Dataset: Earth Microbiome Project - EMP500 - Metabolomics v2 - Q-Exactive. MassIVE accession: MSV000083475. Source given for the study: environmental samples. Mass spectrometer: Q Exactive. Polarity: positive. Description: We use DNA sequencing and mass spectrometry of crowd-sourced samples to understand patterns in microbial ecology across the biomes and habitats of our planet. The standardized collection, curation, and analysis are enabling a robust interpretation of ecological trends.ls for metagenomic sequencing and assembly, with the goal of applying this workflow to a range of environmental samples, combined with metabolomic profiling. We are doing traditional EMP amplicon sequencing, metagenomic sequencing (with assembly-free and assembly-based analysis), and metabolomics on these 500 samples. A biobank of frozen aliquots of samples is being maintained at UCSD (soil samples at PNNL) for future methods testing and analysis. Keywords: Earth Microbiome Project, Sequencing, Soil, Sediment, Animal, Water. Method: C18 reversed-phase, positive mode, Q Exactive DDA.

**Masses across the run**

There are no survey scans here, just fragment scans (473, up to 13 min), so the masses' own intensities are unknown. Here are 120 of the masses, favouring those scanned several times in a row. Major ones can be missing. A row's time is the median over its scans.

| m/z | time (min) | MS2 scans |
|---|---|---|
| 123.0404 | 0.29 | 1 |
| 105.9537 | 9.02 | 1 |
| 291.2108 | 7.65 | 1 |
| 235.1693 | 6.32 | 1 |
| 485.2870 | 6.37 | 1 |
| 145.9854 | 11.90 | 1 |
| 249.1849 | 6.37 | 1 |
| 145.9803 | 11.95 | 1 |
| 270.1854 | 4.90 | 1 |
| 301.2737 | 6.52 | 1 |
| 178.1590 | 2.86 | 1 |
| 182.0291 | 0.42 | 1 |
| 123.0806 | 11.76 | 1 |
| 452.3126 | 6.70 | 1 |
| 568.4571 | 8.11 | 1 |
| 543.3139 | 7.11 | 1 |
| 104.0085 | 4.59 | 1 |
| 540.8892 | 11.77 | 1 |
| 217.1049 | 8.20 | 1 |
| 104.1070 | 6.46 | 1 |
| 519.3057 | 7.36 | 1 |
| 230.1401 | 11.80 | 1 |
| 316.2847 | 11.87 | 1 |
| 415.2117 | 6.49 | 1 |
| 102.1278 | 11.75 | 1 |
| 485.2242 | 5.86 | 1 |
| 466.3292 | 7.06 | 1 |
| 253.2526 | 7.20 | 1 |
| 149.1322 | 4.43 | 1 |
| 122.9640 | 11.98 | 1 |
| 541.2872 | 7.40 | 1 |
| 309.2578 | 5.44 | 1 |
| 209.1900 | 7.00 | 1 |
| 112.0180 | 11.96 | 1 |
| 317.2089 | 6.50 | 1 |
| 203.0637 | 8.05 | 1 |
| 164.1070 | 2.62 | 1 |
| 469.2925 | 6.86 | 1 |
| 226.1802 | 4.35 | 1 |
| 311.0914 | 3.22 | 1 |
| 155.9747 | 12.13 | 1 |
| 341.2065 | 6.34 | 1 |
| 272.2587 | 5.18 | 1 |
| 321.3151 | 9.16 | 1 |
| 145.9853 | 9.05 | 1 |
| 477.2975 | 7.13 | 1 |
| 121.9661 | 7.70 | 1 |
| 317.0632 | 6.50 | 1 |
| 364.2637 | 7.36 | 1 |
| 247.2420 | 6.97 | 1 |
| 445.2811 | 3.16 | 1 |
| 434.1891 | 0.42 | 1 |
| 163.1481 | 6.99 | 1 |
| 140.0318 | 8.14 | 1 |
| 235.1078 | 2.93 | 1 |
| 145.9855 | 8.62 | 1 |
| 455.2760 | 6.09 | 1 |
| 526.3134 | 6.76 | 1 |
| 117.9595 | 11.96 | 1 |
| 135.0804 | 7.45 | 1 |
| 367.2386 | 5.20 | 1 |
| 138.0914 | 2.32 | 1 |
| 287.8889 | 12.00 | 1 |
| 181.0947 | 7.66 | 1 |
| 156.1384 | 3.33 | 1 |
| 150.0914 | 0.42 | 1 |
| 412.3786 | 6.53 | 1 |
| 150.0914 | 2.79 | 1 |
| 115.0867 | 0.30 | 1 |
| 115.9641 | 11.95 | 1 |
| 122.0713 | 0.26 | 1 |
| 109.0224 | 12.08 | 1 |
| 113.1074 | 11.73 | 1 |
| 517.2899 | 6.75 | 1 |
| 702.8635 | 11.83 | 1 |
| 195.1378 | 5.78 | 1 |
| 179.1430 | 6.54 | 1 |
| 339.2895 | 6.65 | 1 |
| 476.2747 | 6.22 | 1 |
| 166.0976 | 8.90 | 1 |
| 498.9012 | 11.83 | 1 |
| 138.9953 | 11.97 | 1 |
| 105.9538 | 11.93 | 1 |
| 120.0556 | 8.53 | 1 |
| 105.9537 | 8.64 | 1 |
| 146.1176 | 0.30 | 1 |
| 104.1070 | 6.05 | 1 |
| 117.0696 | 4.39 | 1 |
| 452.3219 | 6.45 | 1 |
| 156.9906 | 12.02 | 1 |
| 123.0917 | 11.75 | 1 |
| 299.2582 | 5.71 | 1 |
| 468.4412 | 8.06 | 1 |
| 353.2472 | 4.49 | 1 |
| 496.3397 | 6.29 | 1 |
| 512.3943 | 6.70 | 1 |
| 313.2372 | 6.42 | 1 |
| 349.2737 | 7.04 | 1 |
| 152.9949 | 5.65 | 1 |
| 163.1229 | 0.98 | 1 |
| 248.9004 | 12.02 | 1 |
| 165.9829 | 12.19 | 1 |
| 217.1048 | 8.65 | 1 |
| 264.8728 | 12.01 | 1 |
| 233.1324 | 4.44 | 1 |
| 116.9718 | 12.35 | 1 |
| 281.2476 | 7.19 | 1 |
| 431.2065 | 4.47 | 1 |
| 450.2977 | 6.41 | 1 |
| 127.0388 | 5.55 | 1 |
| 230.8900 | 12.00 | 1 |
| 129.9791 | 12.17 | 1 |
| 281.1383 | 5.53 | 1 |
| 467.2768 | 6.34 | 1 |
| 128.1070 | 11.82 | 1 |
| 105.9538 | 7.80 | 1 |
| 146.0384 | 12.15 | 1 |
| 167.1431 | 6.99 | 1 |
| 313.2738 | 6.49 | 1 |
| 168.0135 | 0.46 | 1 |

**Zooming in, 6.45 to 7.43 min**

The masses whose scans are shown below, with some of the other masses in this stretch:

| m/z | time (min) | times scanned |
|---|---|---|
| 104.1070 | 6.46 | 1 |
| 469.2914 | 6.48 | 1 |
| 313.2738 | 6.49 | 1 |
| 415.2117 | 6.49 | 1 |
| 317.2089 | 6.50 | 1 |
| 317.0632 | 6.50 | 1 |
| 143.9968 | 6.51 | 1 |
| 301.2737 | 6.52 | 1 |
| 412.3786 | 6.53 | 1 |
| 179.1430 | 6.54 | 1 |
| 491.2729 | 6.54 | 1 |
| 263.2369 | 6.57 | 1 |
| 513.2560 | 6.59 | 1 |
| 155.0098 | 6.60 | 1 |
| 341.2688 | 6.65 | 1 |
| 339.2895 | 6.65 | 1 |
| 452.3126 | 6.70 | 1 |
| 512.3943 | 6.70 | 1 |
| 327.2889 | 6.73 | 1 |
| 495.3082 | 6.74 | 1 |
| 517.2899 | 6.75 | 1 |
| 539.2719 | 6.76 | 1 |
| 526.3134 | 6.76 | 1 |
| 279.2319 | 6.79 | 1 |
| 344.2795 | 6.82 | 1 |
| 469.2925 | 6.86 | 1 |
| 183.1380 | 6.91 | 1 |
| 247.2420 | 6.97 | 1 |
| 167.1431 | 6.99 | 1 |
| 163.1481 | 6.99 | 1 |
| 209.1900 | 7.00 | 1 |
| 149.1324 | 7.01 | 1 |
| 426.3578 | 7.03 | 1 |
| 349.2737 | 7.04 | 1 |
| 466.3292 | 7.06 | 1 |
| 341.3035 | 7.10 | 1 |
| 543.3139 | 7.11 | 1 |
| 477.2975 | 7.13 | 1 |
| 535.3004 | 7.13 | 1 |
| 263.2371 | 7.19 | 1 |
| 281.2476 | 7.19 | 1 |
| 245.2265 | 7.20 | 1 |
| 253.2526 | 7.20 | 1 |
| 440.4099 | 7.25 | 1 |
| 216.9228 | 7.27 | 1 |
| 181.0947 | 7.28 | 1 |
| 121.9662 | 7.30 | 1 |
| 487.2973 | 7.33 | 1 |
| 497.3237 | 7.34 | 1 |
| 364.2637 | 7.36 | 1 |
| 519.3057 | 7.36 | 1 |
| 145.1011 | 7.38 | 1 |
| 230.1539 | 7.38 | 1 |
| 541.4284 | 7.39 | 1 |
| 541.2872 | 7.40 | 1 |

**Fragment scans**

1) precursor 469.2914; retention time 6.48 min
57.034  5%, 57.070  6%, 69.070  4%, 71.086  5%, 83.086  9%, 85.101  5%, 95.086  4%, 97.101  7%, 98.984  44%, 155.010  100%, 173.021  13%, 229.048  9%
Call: Lipid LPG O-16:1 (C22H45O8P, [M+H]+); chains and positions are not fixed. Confidence 0.92.
Peaks: m/z 57.034 C3H5O+; m/z 57.070 C4H9+; m/z 71.086 C5H11+; m/z 83.086 C6H11+; m/z 85.101 C6H13+; m/z 97.101 C7H13+; m/z 98.984 H4O4P+; m/z 155.010 C3H8O5P+; m/z 173.021 C3H10O6P+; m/z 229.048 C6H14O7P+

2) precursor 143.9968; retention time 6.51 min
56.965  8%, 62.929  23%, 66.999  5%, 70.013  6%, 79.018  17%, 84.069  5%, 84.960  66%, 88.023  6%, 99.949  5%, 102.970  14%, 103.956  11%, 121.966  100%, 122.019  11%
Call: Reads as inorganic or metal-containing ion. Confidence 0.80.

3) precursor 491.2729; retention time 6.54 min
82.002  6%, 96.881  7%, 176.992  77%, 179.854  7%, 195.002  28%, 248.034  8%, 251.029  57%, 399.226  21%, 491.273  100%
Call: Comes out with scan 1, and the two masses fit one molecule, C22H45O8P, as [M+H]+ there and [M+Na]+ here. Tentatively the lipid LPG O-16:1 (C22H45O8P, [M+Na]+). Confidence 0.70.
Peaks: m/z 176.992 C3H7NaO5P+; m/z 195.002 C3H9NaO6P+; m/z 251.029 C6H13NaO7P+; m/z 399.226 C19H37NaO5P+; m/z 491.273 precursor

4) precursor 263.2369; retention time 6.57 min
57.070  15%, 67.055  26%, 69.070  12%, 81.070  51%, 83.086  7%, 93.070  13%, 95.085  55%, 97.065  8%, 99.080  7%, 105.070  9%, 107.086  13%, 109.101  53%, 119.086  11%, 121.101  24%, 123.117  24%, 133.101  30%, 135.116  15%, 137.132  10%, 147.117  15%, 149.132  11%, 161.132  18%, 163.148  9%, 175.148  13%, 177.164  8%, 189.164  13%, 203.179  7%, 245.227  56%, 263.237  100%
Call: Composition C18H31O+; not identified further. Confidence 1.00. Likely class: Fatty Acyls.
Peaks: m/z 57.070 C4H9+; m/z 67.055 C5H7+; m/z 69.070 C5H9+; m/z 81.070 C6H9+; m/z 83.086 C6H11+; m/z 93.070 C7H9+; m/z 95.085 C7H11+; m/z 97.065 C6H9O+; m/z 99.080 C6H11O+; m/z 105.070 C8H9+; m/z 107.086 C8H11+; m/z 109.101 C8H13+; m/z 119.086 C9H11+; m/z 121.101 C9H13+; m/z 123.117 C9H15+; m/z 133.101 C10H13+; m/z 135.116 C10H15+; m/z 137.132 C10H17+; m/z 147.117 C11H15+; m/z 149.132 C11H17+; m/z 161.132 C12H17+; m/z 163.148 C12H19+; m/z 175.148 C13H19+; m/z 177.164 C13H21+; m/z 189.164 C14H21+; m/z 203.179 C15H23+; m/z 245.227 C18H29+; m/z 263.237 precursor

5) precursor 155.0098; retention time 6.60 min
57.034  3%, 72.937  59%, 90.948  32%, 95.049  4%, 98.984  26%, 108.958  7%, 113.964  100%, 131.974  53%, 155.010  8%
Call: Composition C3H8O5P+; not identified further. Much of the strong signal is not assigned to this ion.

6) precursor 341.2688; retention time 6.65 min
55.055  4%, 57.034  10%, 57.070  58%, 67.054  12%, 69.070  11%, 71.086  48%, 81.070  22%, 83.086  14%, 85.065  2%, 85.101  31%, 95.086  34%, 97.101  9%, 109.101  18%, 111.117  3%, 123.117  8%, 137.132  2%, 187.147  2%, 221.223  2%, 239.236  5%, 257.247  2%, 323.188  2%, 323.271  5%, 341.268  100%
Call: Composition C20H37O4+; not identified further. A better scan would help confirm this. Confidence 0.98.
Peaks: m/z 55.055 C4H7+; m/z 57.034 C3H5O+; m/z 57.070 C4H9+; m/z 67.054 C5H7+; m/z 69.070 C5H9+; m/z 71.086 C5H11+; m/z 81.070 C6H9+; m/z 83.086 C6H11+; m/z 85.101 C6H13+; m/z 95.086 C7H11+; m/z 97.101 C7H13+; m/z 109.101 C8H13+; m/z 111.117 C8H15+; m/z 123.117 C9H15+; m/z 257.247 C16H33O2+; m/z 341.268 precursor

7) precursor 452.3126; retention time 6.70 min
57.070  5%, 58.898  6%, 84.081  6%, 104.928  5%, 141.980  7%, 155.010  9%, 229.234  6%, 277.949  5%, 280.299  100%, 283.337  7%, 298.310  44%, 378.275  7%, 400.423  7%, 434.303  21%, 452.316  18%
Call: Tentatively the lipid LPE O-17:1 (C22H46NO6P, [M+H]+). Confidence 0.62.
Peaks: m/z 57.070 C4H9+; m/z 84.081 C5H10N+; m/z 155.010 C3H8O5P+; m/z 280.299 C19H38N+; m/z 283.337 C20H43+; m/z 298.310 C19H40NO+; m/z 434.303 C22H45NO5P+; m/z 452.316 precursor

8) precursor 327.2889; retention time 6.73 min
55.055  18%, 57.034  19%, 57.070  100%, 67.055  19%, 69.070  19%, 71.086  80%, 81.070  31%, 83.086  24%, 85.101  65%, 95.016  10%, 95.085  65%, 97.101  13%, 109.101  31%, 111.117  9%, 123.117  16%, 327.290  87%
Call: Tentatively the lipid MG 17:0 (C20H40O4, [M+H-H2O]+). Confidence 0.51.
Peaks: m/z 55.055 C4H7+; m/z 57.034 C3H5O+; m/z 57.070 C4H9+; m/z 67.055 C5H7+; m/z 69.070 C5H9+; m/z 71.086 C5H11+; m/z 81.070 C6H9+; m/z 83.086 C6H11+; m/z 85.101 C6H13+; m/z 95.085 C7H11+; m/z 97.101 C7H13+; m/z 109.101 C8H13+; m/z 111.117 C8H15+; m/z 123.117 C9H15+; m/z 327.290 precursor

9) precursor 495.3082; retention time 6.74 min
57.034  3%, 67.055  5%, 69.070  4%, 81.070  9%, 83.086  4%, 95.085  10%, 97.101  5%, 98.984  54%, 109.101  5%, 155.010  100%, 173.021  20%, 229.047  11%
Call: Ion C24H48O8P+, likely [M+H]+ of C24H47O8P; structure open. Confidence 0.99. Likely class: Glycerophospholipids.
Peaks: m/z 67.055 C5H7+; m/z 69.070 C5H9+; m/z 81.070 C6H9+; m/z 83.086 C6H11+; m/z 95.085 C7H11+; m/z 97.101 C7H13+; m/z 98.984 H4O4P+; m/z 109.101 C8H13+; m/z 155.010 C3H8O5P+; m/z 173.021 C3H10O6P+; m/z 229.047 C6H14O7P+

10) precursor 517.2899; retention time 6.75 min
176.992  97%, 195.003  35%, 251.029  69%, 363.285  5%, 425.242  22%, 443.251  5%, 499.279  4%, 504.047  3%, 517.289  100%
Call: Appears at about the same time as scan 9, and together they fit one molecule, C24H47O8P, as [M+H]+ there and [M+Na]+ here. Tentatively the lipid LPG O-18:2 (C24H47O8P, [M+Na]+). Confidence 0.66.
Peaks: m/z 176.992 C3H7NaO5P+; m/z 195.003 C3H9NaO6P+; m/z 251.029 C6H13NaO7P+; m/z 425.242 C21H39NaO5P+; m/z 517.289 precursor

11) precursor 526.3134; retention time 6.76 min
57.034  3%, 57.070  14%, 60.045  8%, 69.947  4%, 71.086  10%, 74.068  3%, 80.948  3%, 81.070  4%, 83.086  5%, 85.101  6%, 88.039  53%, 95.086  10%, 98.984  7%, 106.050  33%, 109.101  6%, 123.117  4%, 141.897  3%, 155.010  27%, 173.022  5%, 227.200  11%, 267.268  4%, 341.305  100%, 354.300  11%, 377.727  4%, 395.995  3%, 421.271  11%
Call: Tentatively the lipid LPS 18:0 (C24H48NO9P, [M+H]+). A better scan would help confirm this. Confidence 0.59.
Peaks: m/z 57.070 C4H9+; m/z 60.045 C2H6NO+; m/z 71.086 C5H11+; m/z 81.070 C6H9+; m/z 83.086 C6H11+; m/z 85.101 C6H13+; m/z 88.039 C3H6NO2+; m/z 95.086 C7H11+; m/z 98.984 H4O4P+; m/z 106.050 C3H8NO3+; m/z 109.101 C8H13+; m/z 155.010 C3H8O5P+; m/z 227.200 C14H27O2+; m/z 267.268 C18H35O+; m/z 341.305 C21H41O3+; m/z 354.300 C21H40NO3+; m/z 421.271 C21H42O6P+

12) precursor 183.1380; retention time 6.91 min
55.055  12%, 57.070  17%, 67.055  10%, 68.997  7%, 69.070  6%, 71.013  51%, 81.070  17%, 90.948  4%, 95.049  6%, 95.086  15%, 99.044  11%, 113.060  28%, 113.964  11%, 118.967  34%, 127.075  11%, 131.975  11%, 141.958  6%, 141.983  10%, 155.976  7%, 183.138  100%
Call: Ion C11H19O2+, likely [M+H]+ of C11H18O2; structure open. Confidence 0.89.
Candidates for C11H18O2 [M+H]+, with the chance of each: 0.18 2-hexyl-2,3-dihydropyran-4-one, CCCCCCC1CC(=O)C=CO1; 0.04 4-hexyl-3-hydroxycyclopent-2-en-1-one, CCCCCCC1CC(=O)C=C1O; 0.04 3-methyl-2-pentyl-2,3-dihydropyran-4-one, CCCCCC1OC=CC(=O)C1C; 0.04 2-methyl-2-pentyl-3H-pyran-4-one, CCCCCC1(C)CC(=O)C=CO1; 0.70 not listed
Peaks: m/z 55.055 C4H7+; m/z 57.070 C4H9+; m/z 67.055 C5H7+; m/z 68.997 C3HO2+; m/z 69.070 C5H9+; m/z 71.013 C3H3O2+; m/z 81.070 C6H9+; m/z 95.049 C6H7O+; m/z 95.086 C7H11+; m/z 99.044 C5H7O2+; m/z 113.060 C6H9O2+; m/z 127.075 C7H11O2+; m/z 183.138 precursor

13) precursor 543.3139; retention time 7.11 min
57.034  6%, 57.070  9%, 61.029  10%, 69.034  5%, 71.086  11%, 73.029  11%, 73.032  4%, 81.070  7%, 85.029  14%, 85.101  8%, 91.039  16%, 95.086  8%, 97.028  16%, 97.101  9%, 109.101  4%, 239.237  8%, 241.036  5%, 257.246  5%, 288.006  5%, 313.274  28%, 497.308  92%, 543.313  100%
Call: Ion formula probably C26H48NaO10+. This ion alone may not settle the call. Confidence 0.84.
Peaks: m/z 57.034 C3H5O+; m/z 57.070 C4H9+; m/z 61.029 C2H5O2+; m/z 69.034 C4H5O+; m/z 71.086 C5H11+; m/z 73.029 C3H5O2+; m/z 81.070 C6H9+; m/z 85.029 C4H5O2+; m/z 85.101 C6H13+; m/z 91.039 C3H7O3+; m/z 95.086 C7H11+; m/z 97.028 C5H5O2+; m/z 97.101 C7H13+; m/z 109.101 C8H13+; m/z 239.237 C16H31O+; m/z 313.274 C19H37O3+; m/z 497.308 C25H46NaO8+; m/z 543.313 precursor

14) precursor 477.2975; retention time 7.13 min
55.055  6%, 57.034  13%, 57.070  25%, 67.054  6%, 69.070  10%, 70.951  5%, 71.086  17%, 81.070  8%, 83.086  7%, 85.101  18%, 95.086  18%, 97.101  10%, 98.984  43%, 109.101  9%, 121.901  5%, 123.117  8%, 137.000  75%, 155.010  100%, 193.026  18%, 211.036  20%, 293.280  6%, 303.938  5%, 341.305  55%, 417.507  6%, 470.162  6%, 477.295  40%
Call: Ion formula probably C24H46O7P+. This ion alone may not settle the call. Confidence 0.82.
Peaks: m/z 55.055 C4H7+; m/z 57.034 C3H5O+; m/z 57.070 C4H9+; m/z 67.054 C5H7+; m/z 69.070 C5H9+; m/z 71.086 C5H11+; m/z 81.070 C6H9+; m/z 83.086 C6H11+; m/z 85.101 C6H13+; m/z 95.086 C7H11+; m/z 97.101 C7H13+; m/z 98.984 H4O4P+; m/z 109.101 C8H13+; m/z 123.117 C9H15+; m/z 137.000 C3H6O4P+; m/z 155.010 C3H8O5P+; m/z 193.026 C6H10O5P+; m/z 211.036 C6H12O6P+; m/z 341.305 C21H41O3+; m/z 477.295 precursor

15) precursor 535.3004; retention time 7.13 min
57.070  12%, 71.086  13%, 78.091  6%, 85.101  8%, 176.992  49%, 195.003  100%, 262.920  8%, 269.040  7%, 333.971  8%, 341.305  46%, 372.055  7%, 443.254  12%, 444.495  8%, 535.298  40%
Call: Likely the lipid LPG 18:0 (C24H49O9P, [M+Na]+). Confidence 0.90.
Peaks: m/z 57.070 C4H9+; m/z 71.086 C5H11+; m/z 85.101 C6H13+; m/z 176.992 C3H7NaO5P+; m/z 195.003 C3H9NaO6P+; m/z 269.040 C6H15NaO8P+; m/z 341.305 C21H41O3+; m/z 443.254 C21H41NaO6P+; m/z 535.298 precursor

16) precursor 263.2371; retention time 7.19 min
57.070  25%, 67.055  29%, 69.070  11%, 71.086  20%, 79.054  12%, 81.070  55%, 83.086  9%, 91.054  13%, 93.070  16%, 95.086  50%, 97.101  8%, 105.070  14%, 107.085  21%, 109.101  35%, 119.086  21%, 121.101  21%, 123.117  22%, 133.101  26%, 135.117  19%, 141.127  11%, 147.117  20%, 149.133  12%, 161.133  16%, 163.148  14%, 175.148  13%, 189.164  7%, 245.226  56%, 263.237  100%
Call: Composition C18H31O+; not identified further. Confidence 1.00. Likely class: Fatty Acyls.
Peaks: m/z 57.070 C4H9+; m/z 67.055 C5H7+; m/z 69.070 C5H9+; m/z 71.086 C5H11+; m/z 79.054 C6H7+; m/z 81.070 C6H9+; m/z 83.086 C6H11+; m/z 91.054 C7H7+; m/z 93.070 C7H9+; m/z 95.086 C7H11+; m/z 97.101 C7H13+; m/z 105.070 C8H9+; m/z 107.085 C8H11+; m/z 109.101 C8H13+; m/z 119.086 C9H11+; m/z 121.101 C9H13+; m/z 123.117 C9H15+; m/z 133.101 C10H13+; m/z 135.117 C10H15+; m/z 141.127 C9H17O+; m/z 147.117 C11H15+; m/z 149.133 C11H17+; m/z 161.133 C12H17+; m/z 163.148 C12H19+; m/z 175.148 C13H19+; m/z 189.164 C14H21+; m/z 245.226 C18H29+; m/z 263.237 precursor

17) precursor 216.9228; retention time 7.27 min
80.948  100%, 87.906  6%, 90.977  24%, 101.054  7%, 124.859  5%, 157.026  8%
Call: Likely salt cluster ion: C2H2O4ClNa4+. Confidence 0.97.

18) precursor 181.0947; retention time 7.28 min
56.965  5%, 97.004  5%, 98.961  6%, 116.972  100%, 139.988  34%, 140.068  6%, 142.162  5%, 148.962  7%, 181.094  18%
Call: Ion formula probably C7H14N2NaO2+. Much of the strong signal is not assigned to this ion.

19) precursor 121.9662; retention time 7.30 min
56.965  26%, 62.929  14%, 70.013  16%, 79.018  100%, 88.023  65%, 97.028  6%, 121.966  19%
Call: Unknown.

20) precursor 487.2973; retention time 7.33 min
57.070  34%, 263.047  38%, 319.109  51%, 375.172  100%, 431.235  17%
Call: [M+H]+ of C29H43O4P; best candidate, uncertain: CC(C)(C)c1cc2c(c(C(C)(C)C)c1)OP(=O)(O)Oc1c(cc(C(C)(C)C)cc1C(C)(C)C)C2. Confidence 0.54. Likely class: Organic phosphoric acids and derivatives.
Candidates for C29H43O4P [M+H]+, with the chance of each: 0.54 CC(C)(C)c1cc2c(c(C(C)(C)C)c1)OP(=O)(O)Oc1c(cc(C(C)(C)C)cc1C(C)(C)C)C2; 0.04 CC(C)(C)c1ccc2c(C(C)(C)C)c1Cc1c(C(C)(C)C)ccc(c1C(C)(C)C)OP(=O)(O)O2; 0.04 COP1(=O)Oc2c(cc(C(C)(C)C)cc2C(C)(C)C)-c2cc(C(C)(C)C)cc(C(C)(C)C)c2O1; 0.04 CC(C)(C)c1cc2c(c(C(C)(C)C)c1)Cc1c(cc(C(C)(C)C)cc1C(C)(C)C)OP(=O)(O)O2; 0.34 not listed
Peaks: m/z 57.070 C4H9+; m/z 263.047 C13H12O4P+; m/z 319.109 C17H20O4P+; m/z 375.172 C21H28O4P+; m/z 431.235 C25H36O4P+

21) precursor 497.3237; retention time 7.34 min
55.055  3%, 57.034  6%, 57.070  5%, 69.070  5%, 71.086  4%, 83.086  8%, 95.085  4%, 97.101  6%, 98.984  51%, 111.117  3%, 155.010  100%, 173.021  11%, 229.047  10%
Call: Lipid LPG O-18:1 (C24H49O8P, [M+H]+); chains and positions are not fixed. Confidence 0.95.
Peaks: m/z 57.034 C3H5O+; m/z 57.070 C4H9+; m/z 69.070 C5H9+; m/z 71.086 C5H11+; m/z 83.086 C6H11+; m/z 97.101 C7H13+; m/z 98.984 H4O4P+; m/z 155.010 C3H8O5P+; m/z 173.021 C3H10O6P+; m/z 229.047 C6H14O7P+

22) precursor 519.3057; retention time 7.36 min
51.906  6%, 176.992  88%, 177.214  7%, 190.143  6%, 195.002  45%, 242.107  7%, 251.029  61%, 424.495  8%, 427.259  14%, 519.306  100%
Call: Elutes with scan 21, and the two masses fit one molecule, C24H49O8P, as [M+H]+ there and [M+Na]+ here. Tentatively the lipid LPG O-18:1 (C24H49O8P, [M+Na]+). Confidence 0.52.
Peaks: m/z 176.992 C3H7NaO5P+; m/z 195.002 C3H9NaO6P+; m/z 251.029 C6H13NaO7P+; m/z 427.259 C21H41NaO5P+; m/z 519.306 precursor

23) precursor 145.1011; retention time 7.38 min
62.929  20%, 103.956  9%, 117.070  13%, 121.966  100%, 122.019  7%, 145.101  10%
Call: Composition C11H13+; not identified further. A better scan would help confirm this. Much of the strong signal is not assigned to this ion.

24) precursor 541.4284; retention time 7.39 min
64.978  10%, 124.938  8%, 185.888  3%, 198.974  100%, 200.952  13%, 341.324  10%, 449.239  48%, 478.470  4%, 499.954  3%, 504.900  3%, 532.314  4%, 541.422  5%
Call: Ion formula probably C31H58NO6+. What was isolated is the M+1 isotope of that ion.

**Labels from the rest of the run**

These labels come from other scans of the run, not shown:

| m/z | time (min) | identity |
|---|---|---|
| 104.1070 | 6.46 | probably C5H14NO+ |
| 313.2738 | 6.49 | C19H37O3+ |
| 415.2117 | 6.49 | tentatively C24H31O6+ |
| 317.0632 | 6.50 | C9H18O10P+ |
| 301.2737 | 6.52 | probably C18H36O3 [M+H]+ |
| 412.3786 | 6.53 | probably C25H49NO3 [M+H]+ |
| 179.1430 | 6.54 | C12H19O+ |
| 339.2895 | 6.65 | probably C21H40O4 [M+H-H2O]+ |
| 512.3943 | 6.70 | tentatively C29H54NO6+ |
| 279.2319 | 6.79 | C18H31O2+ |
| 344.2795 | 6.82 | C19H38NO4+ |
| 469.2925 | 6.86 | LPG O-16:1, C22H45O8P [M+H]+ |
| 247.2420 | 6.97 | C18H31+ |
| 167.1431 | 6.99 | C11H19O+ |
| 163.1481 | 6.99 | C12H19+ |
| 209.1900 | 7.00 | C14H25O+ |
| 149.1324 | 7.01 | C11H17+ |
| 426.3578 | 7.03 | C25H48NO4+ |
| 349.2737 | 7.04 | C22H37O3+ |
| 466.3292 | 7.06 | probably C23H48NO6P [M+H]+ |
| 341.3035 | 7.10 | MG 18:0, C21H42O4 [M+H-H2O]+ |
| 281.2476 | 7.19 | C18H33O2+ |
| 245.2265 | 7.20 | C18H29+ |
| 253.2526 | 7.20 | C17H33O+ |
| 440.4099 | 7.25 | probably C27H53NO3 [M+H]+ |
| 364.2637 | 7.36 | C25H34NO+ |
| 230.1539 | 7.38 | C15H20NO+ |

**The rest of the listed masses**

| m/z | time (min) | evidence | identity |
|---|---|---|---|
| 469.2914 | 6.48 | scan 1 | LPG O-16:1, C22H45O8P [M+H]+ |
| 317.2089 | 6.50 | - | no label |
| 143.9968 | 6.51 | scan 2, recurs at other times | probably an inorganic or metal-containing ion (perhaps background, or a peak's tail) |
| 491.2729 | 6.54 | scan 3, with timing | probably [M+Na]+ of the molecule that gives 469.2914 (LPG O-16:1) |
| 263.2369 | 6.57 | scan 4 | C18H31O+ |
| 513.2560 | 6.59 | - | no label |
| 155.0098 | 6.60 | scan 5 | probably C3H8O5P+ (the spectrum may be mixed) |
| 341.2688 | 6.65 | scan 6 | probably C20H37O4+ |
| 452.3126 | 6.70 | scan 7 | tentatively LPE O-17:1, C22H46NO6P [M+H]+ |
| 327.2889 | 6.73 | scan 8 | tentatively MG 17:0, C20H40O4 [M+H-H2O]+ |
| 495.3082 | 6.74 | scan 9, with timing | probably [M+H]+ of the molecule that gives 517.2899 (tentatively LPG O-18:2) |
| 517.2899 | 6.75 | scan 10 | tentatively LPG O-18:2, C24H47O8P [M+Na]+ |
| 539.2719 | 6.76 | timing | probably [M+2Na-H]+ of the molecule that gives 517.2899 (tentatively LPG O-18:2) |
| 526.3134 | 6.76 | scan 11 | tentatively LPS 18:0, C24H48NO9P [M+H]+ |
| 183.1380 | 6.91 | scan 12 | probably C11H18O2 [M+H]+ |
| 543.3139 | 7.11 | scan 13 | tentatively C26H48NaO10+ |
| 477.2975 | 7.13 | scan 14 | tentatively C24H46O7P+ |
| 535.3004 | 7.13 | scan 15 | likely LPG 18:0, C24H49O9P [M+Na]+ |
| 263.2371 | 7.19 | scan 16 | C18H31O+ |
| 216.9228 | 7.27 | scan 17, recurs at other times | probably a salt cluster ion (perhaps background, or a peak's tail) |
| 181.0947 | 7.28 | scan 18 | tentatively C7H14N2NaO2+ (the spectrum may be mixed) |
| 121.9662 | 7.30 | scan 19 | no label |
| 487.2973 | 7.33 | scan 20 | tentatively CC(C)(C)c1cc2c(c(C(C)(C)C)c1)OP(=O)(O)Oc1c(cc(C(C)(C)C)cc1C(C)(C)C)C2, C29H43O4P [M+H]+, usually a lab contaminant |
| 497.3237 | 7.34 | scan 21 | LPG O-18:1, C24H49O8P [M+H]+ |
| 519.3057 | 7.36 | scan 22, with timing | probably [M+Na]+ of the molecule that gives 497.3237 (LPG O-18:1) |
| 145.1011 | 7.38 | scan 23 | probably C11H13+ (the spectrum may be mixed) |
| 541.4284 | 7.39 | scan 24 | perhaps an isotope peak of C31H58NO6+ |
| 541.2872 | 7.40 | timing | probably [M+2Na-H]+ of the molecule that gives 497.3237 (LPG O-18:1) |

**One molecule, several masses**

- At 6.48 min, 2 masses probably come from one molecule, LPG O-16:1 (C22H45O8P): 469.2914 [M+H]+ and 491.2729 [M+Na]+.
- At 6.75 min, 3 masses probably come from one molecule, tentatively LPG O-18:2 (C24H47O8P): 517.2899 [M+Na]+, 495.3082 [M+H]+ and 539.2719 [M+2Na-H]+.
- At 7.34 min, 3 masses probably come from one molecule, LPG O-18:1 (C24H49O8P): 497.3237 [M+H]+, 519.3057 [M+Na]+ and 541.2872 [M+2Na-H]+.